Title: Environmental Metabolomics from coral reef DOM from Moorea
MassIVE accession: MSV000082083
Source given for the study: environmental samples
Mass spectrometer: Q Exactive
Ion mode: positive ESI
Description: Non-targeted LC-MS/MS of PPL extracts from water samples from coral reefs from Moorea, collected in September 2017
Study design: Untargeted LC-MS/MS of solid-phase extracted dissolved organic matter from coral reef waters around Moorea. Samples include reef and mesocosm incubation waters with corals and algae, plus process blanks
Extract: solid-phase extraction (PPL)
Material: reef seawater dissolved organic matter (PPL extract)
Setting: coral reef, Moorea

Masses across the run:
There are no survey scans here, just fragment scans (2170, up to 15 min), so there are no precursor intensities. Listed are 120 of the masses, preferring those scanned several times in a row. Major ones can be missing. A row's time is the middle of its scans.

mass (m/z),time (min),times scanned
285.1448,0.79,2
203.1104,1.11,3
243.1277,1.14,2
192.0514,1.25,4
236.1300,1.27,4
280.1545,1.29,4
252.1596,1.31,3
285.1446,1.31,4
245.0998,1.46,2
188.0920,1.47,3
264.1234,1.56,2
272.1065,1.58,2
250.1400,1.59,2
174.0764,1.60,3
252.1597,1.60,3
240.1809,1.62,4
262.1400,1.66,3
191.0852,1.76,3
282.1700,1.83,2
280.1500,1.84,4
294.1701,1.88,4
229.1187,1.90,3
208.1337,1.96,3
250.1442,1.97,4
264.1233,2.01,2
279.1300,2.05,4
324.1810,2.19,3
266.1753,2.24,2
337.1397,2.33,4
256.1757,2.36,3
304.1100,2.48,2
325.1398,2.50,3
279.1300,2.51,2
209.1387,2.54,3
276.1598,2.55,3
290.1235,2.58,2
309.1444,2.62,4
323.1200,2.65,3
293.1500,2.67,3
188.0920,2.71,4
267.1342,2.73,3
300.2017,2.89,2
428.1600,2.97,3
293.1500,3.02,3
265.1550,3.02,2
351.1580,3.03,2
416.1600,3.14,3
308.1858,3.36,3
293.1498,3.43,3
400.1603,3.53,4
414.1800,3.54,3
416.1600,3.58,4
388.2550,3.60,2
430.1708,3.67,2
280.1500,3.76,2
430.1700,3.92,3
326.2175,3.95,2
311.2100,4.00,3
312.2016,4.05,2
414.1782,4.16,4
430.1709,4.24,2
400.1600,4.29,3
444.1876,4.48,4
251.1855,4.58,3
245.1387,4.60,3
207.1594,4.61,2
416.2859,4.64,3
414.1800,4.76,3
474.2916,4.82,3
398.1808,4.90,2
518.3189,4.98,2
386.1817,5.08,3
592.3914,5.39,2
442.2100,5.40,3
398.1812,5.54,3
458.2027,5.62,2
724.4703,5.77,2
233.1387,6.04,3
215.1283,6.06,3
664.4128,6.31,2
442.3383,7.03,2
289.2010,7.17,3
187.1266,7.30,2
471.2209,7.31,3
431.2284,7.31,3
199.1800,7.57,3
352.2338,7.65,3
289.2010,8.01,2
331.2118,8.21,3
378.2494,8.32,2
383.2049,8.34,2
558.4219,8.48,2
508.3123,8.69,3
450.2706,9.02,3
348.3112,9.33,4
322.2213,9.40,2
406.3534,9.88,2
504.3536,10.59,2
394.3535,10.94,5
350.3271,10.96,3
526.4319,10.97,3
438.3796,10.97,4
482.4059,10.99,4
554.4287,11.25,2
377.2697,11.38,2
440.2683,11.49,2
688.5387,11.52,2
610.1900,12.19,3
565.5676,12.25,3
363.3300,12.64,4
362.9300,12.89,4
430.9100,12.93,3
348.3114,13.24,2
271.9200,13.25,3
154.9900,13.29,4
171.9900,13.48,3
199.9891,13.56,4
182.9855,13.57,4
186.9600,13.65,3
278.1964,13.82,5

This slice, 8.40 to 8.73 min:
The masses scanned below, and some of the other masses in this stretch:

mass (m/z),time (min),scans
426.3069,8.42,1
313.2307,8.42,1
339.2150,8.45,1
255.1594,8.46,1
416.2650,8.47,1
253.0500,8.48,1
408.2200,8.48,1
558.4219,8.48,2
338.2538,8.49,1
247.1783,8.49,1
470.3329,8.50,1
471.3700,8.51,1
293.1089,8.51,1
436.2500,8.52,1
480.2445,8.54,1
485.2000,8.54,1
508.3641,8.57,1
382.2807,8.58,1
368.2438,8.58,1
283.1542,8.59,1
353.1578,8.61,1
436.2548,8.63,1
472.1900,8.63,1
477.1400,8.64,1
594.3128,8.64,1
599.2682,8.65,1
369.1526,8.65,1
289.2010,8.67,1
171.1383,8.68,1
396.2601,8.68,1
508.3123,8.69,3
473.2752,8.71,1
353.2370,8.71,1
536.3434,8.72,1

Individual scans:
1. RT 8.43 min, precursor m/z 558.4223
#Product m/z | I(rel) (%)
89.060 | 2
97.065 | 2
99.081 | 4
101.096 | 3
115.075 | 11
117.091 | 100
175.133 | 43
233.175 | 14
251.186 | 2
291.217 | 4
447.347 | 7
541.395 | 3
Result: [M+NH4]+ of C27H56O10; best candidate, uncertain: PPG (9), CC(O)COC(C)COC(C)COC(C)COC(C)COC(C)COC(C)COC(C)COC(C)CO.
Assigned peaks:
- 99.081 = C6H11O+
- 115.075 = C6H11O2+
- 117.091 = C6H13O2+
- 175.133 = C9H19O3+
- 233.175 = C12H25O4+
- 291.217 = C15H31O5+
Structure candidates for C27H56O10 [M+NH4]+, most likely first:
- PPG (9), CC(O)COC(C)COC(C)COC(C)COC(C)COC(C)COC(C)COC(C)COC(C)CO 67%
- none of these 33%

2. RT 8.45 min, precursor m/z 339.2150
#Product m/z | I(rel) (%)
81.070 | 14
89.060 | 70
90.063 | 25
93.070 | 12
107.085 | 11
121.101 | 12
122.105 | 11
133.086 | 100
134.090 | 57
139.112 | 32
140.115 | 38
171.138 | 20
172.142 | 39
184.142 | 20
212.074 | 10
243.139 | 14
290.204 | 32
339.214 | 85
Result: C17H32NaO5+; most likely C17H32O5 as [M+Na]+. No structure assigned. This ion alone may not settle the call.
Assigned peaks:
- 81.070 = C6H9+
- 93.070 = C7H9+
- 107.085 = C8H11+
- 121.101 = C9H13+
- 139.112 = C9H15O+
- 171.138 = C10H19O2+
- 339.214 = precursor

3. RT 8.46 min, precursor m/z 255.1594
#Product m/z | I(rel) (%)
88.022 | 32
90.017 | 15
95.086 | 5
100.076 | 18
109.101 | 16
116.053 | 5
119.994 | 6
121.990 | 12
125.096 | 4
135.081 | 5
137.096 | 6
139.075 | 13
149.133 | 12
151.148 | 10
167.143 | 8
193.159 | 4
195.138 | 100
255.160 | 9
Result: C14H23O4+; most likely C14H22O4 as [M+H]+. No structure assigned.
Assigned peaks:
- 95.086 = C7H11+
- 109.101 = C8H13+
- 125.096 = C8H13O+
- 135.081 = C9H11O+
- 137.096 = C9H13O+
- 139.075 = C8H11O2+
- 149.133 = C11H17+
- 151.148 = C11H19+
- 167.143 = C11H19O+
- 193.159 = C13H21O+
- 195.138 = C12H19O2+
- 255.160 = precursor

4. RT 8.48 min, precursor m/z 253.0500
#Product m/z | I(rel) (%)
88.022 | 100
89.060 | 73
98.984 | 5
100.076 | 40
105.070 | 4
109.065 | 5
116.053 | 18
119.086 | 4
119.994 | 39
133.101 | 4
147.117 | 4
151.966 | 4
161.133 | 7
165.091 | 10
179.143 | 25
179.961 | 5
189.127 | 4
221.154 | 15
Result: C8H17N2OS3+; most likely C8H16N2OS3 as [M+H]+. No structure assigned. A better scan would help confirm this.
Assigned peaks:
- 88.022 = C3H6NS+
- 100.076 = C5H10NO+
- 109.065 = C7H9O+
- 116.053 = C5H10NS+
- 119.994 = C3H6NS2+
- 179.961 = C4H6NOS3+
Structure candidates for C8H16N2OS3 [M+H]+, most likely first:
- CCN(CC)C(=S)SSC(=O)N(C)C (in silico) 6%
- CCN(CC)C(=O)SSC(=S)N(C)C (in silico) 6%
- none of these 88%

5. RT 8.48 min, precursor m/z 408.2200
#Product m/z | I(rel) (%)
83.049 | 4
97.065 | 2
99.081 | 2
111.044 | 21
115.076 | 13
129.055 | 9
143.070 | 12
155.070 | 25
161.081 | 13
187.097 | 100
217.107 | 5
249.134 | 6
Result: By mass alone: 161.081 C7H13O4+, 155.070 C8H11O3+, 143.070 C7H11O3+, 129.055 C6H9O3+, 115.076 C6H11O2+, 111.044 C6H7O2+. No formula scored well. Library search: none.

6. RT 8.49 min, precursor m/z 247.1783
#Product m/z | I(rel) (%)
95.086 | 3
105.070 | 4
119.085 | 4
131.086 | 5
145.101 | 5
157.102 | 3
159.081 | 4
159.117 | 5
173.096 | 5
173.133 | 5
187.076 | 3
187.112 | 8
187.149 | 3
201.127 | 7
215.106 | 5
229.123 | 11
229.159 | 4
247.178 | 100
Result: Ion formula probably C13H24N2NaO+. This ion alone may not settle the call.

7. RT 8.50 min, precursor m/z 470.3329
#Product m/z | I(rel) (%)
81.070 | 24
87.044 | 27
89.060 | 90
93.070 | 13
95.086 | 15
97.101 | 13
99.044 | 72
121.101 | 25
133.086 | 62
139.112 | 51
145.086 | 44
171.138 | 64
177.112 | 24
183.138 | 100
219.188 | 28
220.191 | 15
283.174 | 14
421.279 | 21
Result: C22H48NO9+; most likely C22H44O9 as [M+NH4]+. No structure assigned.
Assigned peaks:
- 81.070 = C6H9+
- 87.044 = C4H7O2+
- 89.060 = C4H9O2+
- 93.070 = C7H9+
- 95.086 = C7H11+
- 97.101 = C7H13+
- 99.044 = C5H7O2+
- 121.101 = C9H13+
- 133.086 = C6H13O3+
- 139.112 = C9H15O+
- 145.086 = C7H13O3+
- 171.138 = C10H19O2+
- 177.112 = C8H17O4+
- 183.138 = C11H19O2+
- 220.191 = C11H26NO3+
- 421.279 = C21H41O8+

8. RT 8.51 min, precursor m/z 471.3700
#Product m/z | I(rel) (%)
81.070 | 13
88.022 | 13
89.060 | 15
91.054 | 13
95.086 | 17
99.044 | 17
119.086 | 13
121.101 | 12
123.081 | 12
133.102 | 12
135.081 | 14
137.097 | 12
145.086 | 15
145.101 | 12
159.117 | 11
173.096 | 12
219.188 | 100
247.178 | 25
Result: By mass alone: 159.117 C12H15+, 145.101 C11H13+, 145.086 C7H13O3+, 137.097 C9H13O+, 135.081 C9H11O+, 133.102 C10H13+, 123.081 C8H11O+, 121.101 C9H13+, 119.086 C9H11+, 99.044 C5H7O2+, 95.086 C7H11+, 91.054 C7H7+, 89.060 C4H9O2+, 81.070 C6H9+. No formula scored well. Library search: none.

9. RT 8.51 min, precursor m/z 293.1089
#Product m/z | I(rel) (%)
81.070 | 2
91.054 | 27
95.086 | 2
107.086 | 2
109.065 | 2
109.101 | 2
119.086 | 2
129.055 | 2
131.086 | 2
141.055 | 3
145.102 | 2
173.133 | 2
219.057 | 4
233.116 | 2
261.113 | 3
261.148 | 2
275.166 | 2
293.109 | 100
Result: Ion formula probably C19H18OP+.

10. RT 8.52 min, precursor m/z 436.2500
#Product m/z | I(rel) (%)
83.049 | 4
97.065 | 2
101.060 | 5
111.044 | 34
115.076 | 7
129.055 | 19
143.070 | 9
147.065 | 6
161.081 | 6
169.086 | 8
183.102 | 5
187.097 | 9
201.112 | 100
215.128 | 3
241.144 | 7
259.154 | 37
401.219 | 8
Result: By mass alone: 169.086 C9H13O3+, 161.081 C7H13O4+, 147.065 C6H11O4+, 143.070 C7H11O3+, 129.055 C6H9O3+, 115.076 C6H11O2+, 111.044 C6H7O2+, 101.060 C5H9O2+. No formula scored well. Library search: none.

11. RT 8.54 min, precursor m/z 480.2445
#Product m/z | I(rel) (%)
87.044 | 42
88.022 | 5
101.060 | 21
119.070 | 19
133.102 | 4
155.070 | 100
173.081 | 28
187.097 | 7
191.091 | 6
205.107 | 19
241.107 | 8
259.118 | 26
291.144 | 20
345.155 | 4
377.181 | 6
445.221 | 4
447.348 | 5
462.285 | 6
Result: C21H38NO11+; most likely C21H34O11 as [M+NH4]+. No structure assigned.
Assigned peaks:
- 87.044 = C4H7O2+
- 101.060 = C5H9O2+
- 119.070 = C5H11O3+
- 155.070 = C8H11O3+
- 173.081 = C8H13O4+
- 187.097 = C9H15O4+
- 191.091 = C8H15O5+
- 205.107 = C9H17O5+
- 241.107 = C12H17O5+
- 259.118 = C12H19O6+
- 291.144 = C13H23O7+
- 345.155 = C16H25O8+
- 377.181 = C17H29O9+
Structure candidates for C21H34O11 [M+NH4]+, most likely first:
- COC(=O)CC(C)OC(=O)CC(C)OC(=O)CC(C)OC(=O)CC(C)OC(=O)CC(C)O (in silico) 18%
- none of these 82%

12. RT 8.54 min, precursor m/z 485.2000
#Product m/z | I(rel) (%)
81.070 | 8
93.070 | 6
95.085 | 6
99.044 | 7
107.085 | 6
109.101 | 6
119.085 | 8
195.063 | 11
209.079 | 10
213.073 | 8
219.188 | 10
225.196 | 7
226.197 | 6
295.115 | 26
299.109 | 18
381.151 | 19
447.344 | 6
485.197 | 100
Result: Appears at about the same time as scan 11, and the two masses fit one molecule, C21H34O11, as [M+NH4]+ there and [M+Na]+ here. So this ion is probably C21H34NaO11+.
Assigned peaks:
- 81.070 = C6H9+
- 93.070 = C7H9+
- 95.085 = C7H11+
- 99.044 = C5H7O2+
- 107.085 = C8H11+
- 109.101 = C8H13+
- 119.085 = C9H11+
- 195.063 = C8H12NaO4+
- 209.079 = C9H14NaO4+
- 213.073 = C8H14NaO5+
- 295.115 = C13H20NaO6+
- 485.197 = precursor

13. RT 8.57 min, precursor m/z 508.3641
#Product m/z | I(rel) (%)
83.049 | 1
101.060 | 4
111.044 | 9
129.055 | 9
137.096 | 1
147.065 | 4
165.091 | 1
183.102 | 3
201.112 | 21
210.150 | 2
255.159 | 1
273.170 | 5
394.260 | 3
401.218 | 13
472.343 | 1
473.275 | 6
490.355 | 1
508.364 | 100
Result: By mass alone: 147.065 C6H11O4+, 129.055 C6H9O3+, 111.044 C6H7O2+, 101.060 C5H9O2+, 83.049 C5H7O+. No formula scored well. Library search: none.

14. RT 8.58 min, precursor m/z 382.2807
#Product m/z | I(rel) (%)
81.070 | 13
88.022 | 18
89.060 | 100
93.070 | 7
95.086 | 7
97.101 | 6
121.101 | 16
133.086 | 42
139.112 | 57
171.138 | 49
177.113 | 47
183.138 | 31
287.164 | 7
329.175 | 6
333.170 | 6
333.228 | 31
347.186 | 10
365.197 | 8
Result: C18H40NO7+; most likely C18H36O7 as [M+NH4]+. No structure assigned.
Assigned peaks:
- 81.070 = C6H9+
- 89.060 = C4H9O2+
- 93.070 = C7H9+
- 95.086 = C7H11+
- 97.101 = C7H13+
- 121.101 = C9H13+
- 133.086 = C6H13O3+
- 139.112 = C9H15O+
- 171.138 = C10H19O2+
- 177.113 = C8H17O4+
- 183.138 = C11H19O2+
- 333.228 = C17H33O6+

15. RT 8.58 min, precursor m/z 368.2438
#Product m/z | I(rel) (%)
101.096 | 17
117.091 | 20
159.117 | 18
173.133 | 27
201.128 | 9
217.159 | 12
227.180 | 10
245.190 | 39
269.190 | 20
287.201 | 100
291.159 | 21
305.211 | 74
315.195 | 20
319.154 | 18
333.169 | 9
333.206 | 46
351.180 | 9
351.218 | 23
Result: C20H34NO5+; most likely C20H30O5 as [M+NH4]+. No structure assigned.
Assigned peaks:
- 101.096 = C6H13O+
- 117.091 = C6H13O2+
- 159.117 = C12H15+
- 173.133 = C13H17+
- 201.128 = C14H17O+
- 217.159 = C15H21O+
- 227.180 = C17H23+
- 245.190 = C17H25O+
- 269.190 = C19H25O+
- 287.201 = C19H27O2+
- 291.159 = C17H23O4+
- 305.211 = C19H29O3+
- 315.195 = C20H27O3+
- 333.206 = C20H29O4+
- 351.218 = C20H31O5+

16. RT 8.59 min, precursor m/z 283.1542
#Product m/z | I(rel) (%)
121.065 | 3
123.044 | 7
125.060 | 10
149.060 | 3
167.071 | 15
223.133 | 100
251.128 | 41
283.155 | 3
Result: Ion formula C15H23O5+; adduct and structure open.
Assigned peaks:
- 123.044 = C7H7O2+
- 125.060 = C7H9O2+
- 167.071 = C9H11O3+
- 223.133 = C13H19O3+
- 251.128 = C14H19O4+
- 283.155 = precursor

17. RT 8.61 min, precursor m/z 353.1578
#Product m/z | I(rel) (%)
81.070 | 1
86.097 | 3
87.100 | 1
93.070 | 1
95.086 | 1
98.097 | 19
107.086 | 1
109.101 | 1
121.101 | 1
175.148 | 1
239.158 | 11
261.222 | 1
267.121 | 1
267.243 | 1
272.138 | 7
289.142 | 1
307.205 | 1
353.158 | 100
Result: By mass alone: 98.097 C6H12N+, 86.097 C5H12N+. No formula scored well. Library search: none.

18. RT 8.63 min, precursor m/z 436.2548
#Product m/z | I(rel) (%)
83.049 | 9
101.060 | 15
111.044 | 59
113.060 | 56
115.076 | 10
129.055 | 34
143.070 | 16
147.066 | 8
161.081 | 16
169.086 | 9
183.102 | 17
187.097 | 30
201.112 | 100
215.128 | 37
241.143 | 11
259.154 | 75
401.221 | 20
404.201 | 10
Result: [M+NH4]+ of C20H34O9; probably (AA-BD)2 linear, O=C(O)CCCCC(=O)OCCCCOC(=O)CCCCC(=O)OCCCCO or a near isomer.
Assigned peaks:
- 83.049 = C5H7O+
- 101.060 = C5H9O2+
- 111.044 = C6H7O2+
- 113.060 = C6H9O2+
- 115.076 = C6H11O2+
- 129.055 = C6H9O3+
- 143.070 = C7H11O3+
- 147.066 = C6H11O4+
- 161.081 = C7H13O4+
- 169.086 = C9H13O3+
- 183.102 = C10H15O3+
- 187.097 = C9H15O4+
- 201.112 = C10H17O4+
- 215.128 = C11H19O4+
- 241.143 = C13H21O4+
- 259.154 = C13H23O5+

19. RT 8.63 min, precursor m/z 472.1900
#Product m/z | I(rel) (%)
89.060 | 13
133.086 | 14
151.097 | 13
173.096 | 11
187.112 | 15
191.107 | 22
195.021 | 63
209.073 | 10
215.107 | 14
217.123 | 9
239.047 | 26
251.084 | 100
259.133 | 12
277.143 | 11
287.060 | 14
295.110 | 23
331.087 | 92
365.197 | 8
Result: By mass alone: 151.097 C6H15O4+, 133.086 C6H13O3+, 89.060 C4H9O2+. No formula scored well. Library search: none.

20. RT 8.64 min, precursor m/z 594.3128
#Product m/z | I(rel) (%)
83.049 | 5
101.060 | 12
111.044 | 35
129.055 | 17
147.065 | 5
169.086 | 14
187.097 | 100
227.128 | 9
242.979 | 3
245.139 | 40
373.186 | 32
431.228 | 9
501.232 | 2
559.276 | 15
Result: C27H48NO13+; most likely C27H44O13 as [M+NH4]+. No structure assigned. Likely class: Carboxylic acids and derivatives.
Assigned peaks:
- 83.049 = C5H7O+
- 101.060 = C5H9O2+
- 111.044 = C6H7O2+
- 129.055 = C6H9O3+
- 147.065 = C6H11O4+
- 169.086 = C9H13O3+
- 187.097 = C9H15O4+
- 227.128 = C12H19O4+
- 245.139 = C12H21O5+
- 373.186 = C18H29O8+
- 431.228 = C21H35O9+
- 559.276 = C27H43O12+

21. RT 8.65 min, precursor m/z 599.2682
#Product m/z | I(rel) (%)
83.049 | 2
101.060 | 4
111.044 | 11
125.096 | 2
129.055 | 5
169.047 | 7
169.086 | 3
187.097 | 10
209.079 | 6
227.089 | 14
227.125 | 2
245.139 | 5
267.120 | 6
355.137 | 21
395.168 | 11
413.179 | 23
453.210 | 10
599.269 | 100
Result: Appears at about the same time as scan 20, and the two masses fit one molecule, C27H44O13, as [M+NH4]+ there and [M+Na]+ here. So this ion is probably C27H44NaO13+.
Assigned peaks:
- 83.049 = C5H7O+
- 101.060 = C5H9O2+
- 111.044 = C6H7O2+
- 125.096 = C8H13O+
- 129.055 = C6H9O3+
- 169.047 = C6H10NaO4+
- 169.086 = C9H13O3+
- 187.097 = C9H15O4+
- 209.079 = C9H14NaO4+
- 227.089 = C9H16NaO5+
- 245.139 = C12H21O5+
- 267.120 = C12H20NaO5+
- 355.137 = C15H24NaO8+
- 395.168 = C18H28NaO8+
- 413.179 = C18H30NaO9+
- 453.210 = C21H34NaO9+
- 599.269 = precursor

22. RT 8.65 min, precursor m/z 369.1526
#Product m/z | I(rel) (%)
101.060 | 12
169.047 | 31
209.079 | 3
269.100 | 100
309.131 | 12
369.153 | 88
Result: C16H26NaO8+; most likely C16H26O8 as [M+Na]+. No structure assigned.
Assigned peaks:
- 101.060 = C5H9O2+
- 169.047 = C6H10NaO4+
- 269.100 = C11H18NaO6+
- 309.131 = C14H22NaO6+
- 369.153 = precursor
Structure candidates for C16H26O8 [M+Na]+, most likely first:
- CC(=O)OCC(C)OC(=O)CCCCC(=O)OC(C)COC(C)=O (in silico) 7%
- CC(=O)OC(C)COC(=O)CCCCC(=O)OCC(C)OC(C)=O (in silico) 5%
- none of these 88%

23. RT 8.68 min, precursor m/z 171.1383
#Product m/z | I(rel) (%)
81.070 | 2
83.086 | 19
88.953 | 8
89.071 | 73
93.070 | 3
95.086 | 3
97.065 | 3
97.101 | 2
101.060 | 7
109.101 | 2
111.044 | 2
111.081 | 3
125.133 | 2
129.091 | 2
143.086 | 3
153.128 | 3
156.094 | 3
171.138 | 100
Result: C10H19O2+; most likely C10H18O2 as [M+H]+. No structure assigned.

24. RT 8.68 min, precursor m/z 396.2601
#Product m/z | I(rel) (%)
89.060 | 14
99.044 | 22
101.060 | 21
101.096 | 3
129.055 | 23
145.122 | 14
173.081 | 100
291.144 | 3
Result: C18H38NO8+; most likely C18H34O8 as [M+NH4]+. No structure assigned.
Assigned peaks:
- 89.060 = C4H9O2+
- 99.044 = C5H7O2+
- 101.060 = C5H9O2+
- 129.055 = C6H9O3+
- 145.122 = C8H17O2+
- 173.081 = C8H13O4+
Structure candidates for C18H34O8 [M+NH4]+, most likely first:
- CCCCOCCOCCOCCOCCOC(=O)CCCC(=O)OC (in silico) 19%
- none of these 81%

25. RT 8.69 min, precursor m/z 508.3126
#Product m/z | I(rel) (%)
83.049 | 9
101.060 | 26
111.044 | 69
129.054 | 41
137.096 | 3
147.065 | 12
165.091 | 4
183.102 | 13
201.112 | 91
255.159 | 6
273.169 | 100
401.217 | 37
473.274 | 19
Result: C24H46NO10+; most likely C24H42O10 as [M+NH4]+. No structure assigned.
Assigned peaks:
- 83.049 = C5H7O+
- 101.060 = C5H9O2+
- 111.044 = C6H7O2+
- 129.054 = C6H9O3+
- 147.065 = C6H11O4+
- 183.102 = C10H15O3+
- 201.112 = C10H17O4+
- 255.159 = C14H23O4+
- 273.169 = C14H25O5+
- 473.274 = C24H41O9+
Structure candidates for C24H42O10 [M+NH4]+, most likely first:
- O=C(CCCCC(=O)OCCCCOC(=O)CCCCC(=O)OCCCCO)OCCCCO 40%
- none of these 60%

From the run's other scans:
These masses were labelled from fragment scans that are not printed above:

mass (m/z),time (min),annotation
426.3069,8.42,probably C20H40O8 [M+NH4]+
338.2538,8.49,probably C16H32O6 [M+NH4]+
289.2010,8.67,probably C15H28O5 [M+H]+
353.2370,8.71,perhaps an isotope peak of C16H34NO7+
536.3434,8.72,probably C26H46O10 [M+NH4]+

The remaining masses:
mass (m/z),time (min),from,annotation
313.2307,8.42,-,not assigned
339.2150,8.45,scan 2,probably C17H32O5 [M+Na]+
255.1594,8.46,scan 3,probably C14H22O4 [M+H]+
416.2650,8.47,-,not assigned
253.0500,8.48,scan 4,probably C8H16N2OS3 [M+H]+
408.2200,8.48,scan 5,not assigned
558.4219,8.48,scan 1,"tentatively PPG (9), C27H56O10 [M+NH4]+, usually a lab contaminant"
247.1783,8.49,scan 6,tentatively C13H24N2NaO+
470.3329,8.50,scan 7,probably C22H44O9 [M+NH4]+
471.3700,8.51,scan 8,not assigned
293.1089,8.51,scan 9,tentatively C19H18OP+
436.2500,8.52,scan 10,not assigned
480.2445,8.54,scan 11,probably C21H34O11 [M+NH4]+
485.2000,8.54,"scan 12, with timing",probably [M+Na]+ of the molecule that gives 480.2445 (C21H34O11)
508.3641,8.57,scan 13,not assigned
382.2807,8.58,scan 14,probably C18H36O7 [M+NH4]+
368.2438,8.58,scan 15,probably C20H30O5 [M+NH4]+
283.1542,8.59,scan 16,C15H23O5+
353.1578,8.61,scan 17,not assigned
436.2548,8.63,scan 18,"likely (AA-BD)2 linear or an isomer, C20H34O9 [M+NH4]+, usually a lab contaminant"
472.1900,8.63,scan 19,not assigned
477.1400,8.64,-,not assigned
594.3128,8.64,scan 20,probably C27H44O13 [M+NH4]+
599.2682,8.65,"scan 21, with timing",probably [M+Na]+ of the molecule that gives 594.3128 (C27H44O13)
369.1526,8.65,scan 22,probably C16H26O8 [M+Na]+
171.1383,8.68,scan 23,probably C10H18O2 [M+H]+
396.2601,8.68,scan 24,probably C18H34O8 [M+NH4]+
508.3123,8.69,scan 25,probably C24H42O10 [M+NH4]+
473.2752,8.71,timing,probably [M+H-H2O]+ of the molecule that gives 508.3123 (C24H42O10)

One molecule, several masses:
- At 8.54 min, 2 masses probably come from one molecule, C21H34O11: 480.2445 [M+NH4]+ and 485.2000 [M+Na]+.
- At 8.64 min, 2 masses probably come from one molecule, C27H44O13: 594.3128 [M+NH4]+ and 599.2682 [M+Na]+.
- At 8.69 min, 2 masses probably come from one molecule, C24H42O10: 508.3123 [M+NH4]+ and 473.2752 [M+H-H2O]+.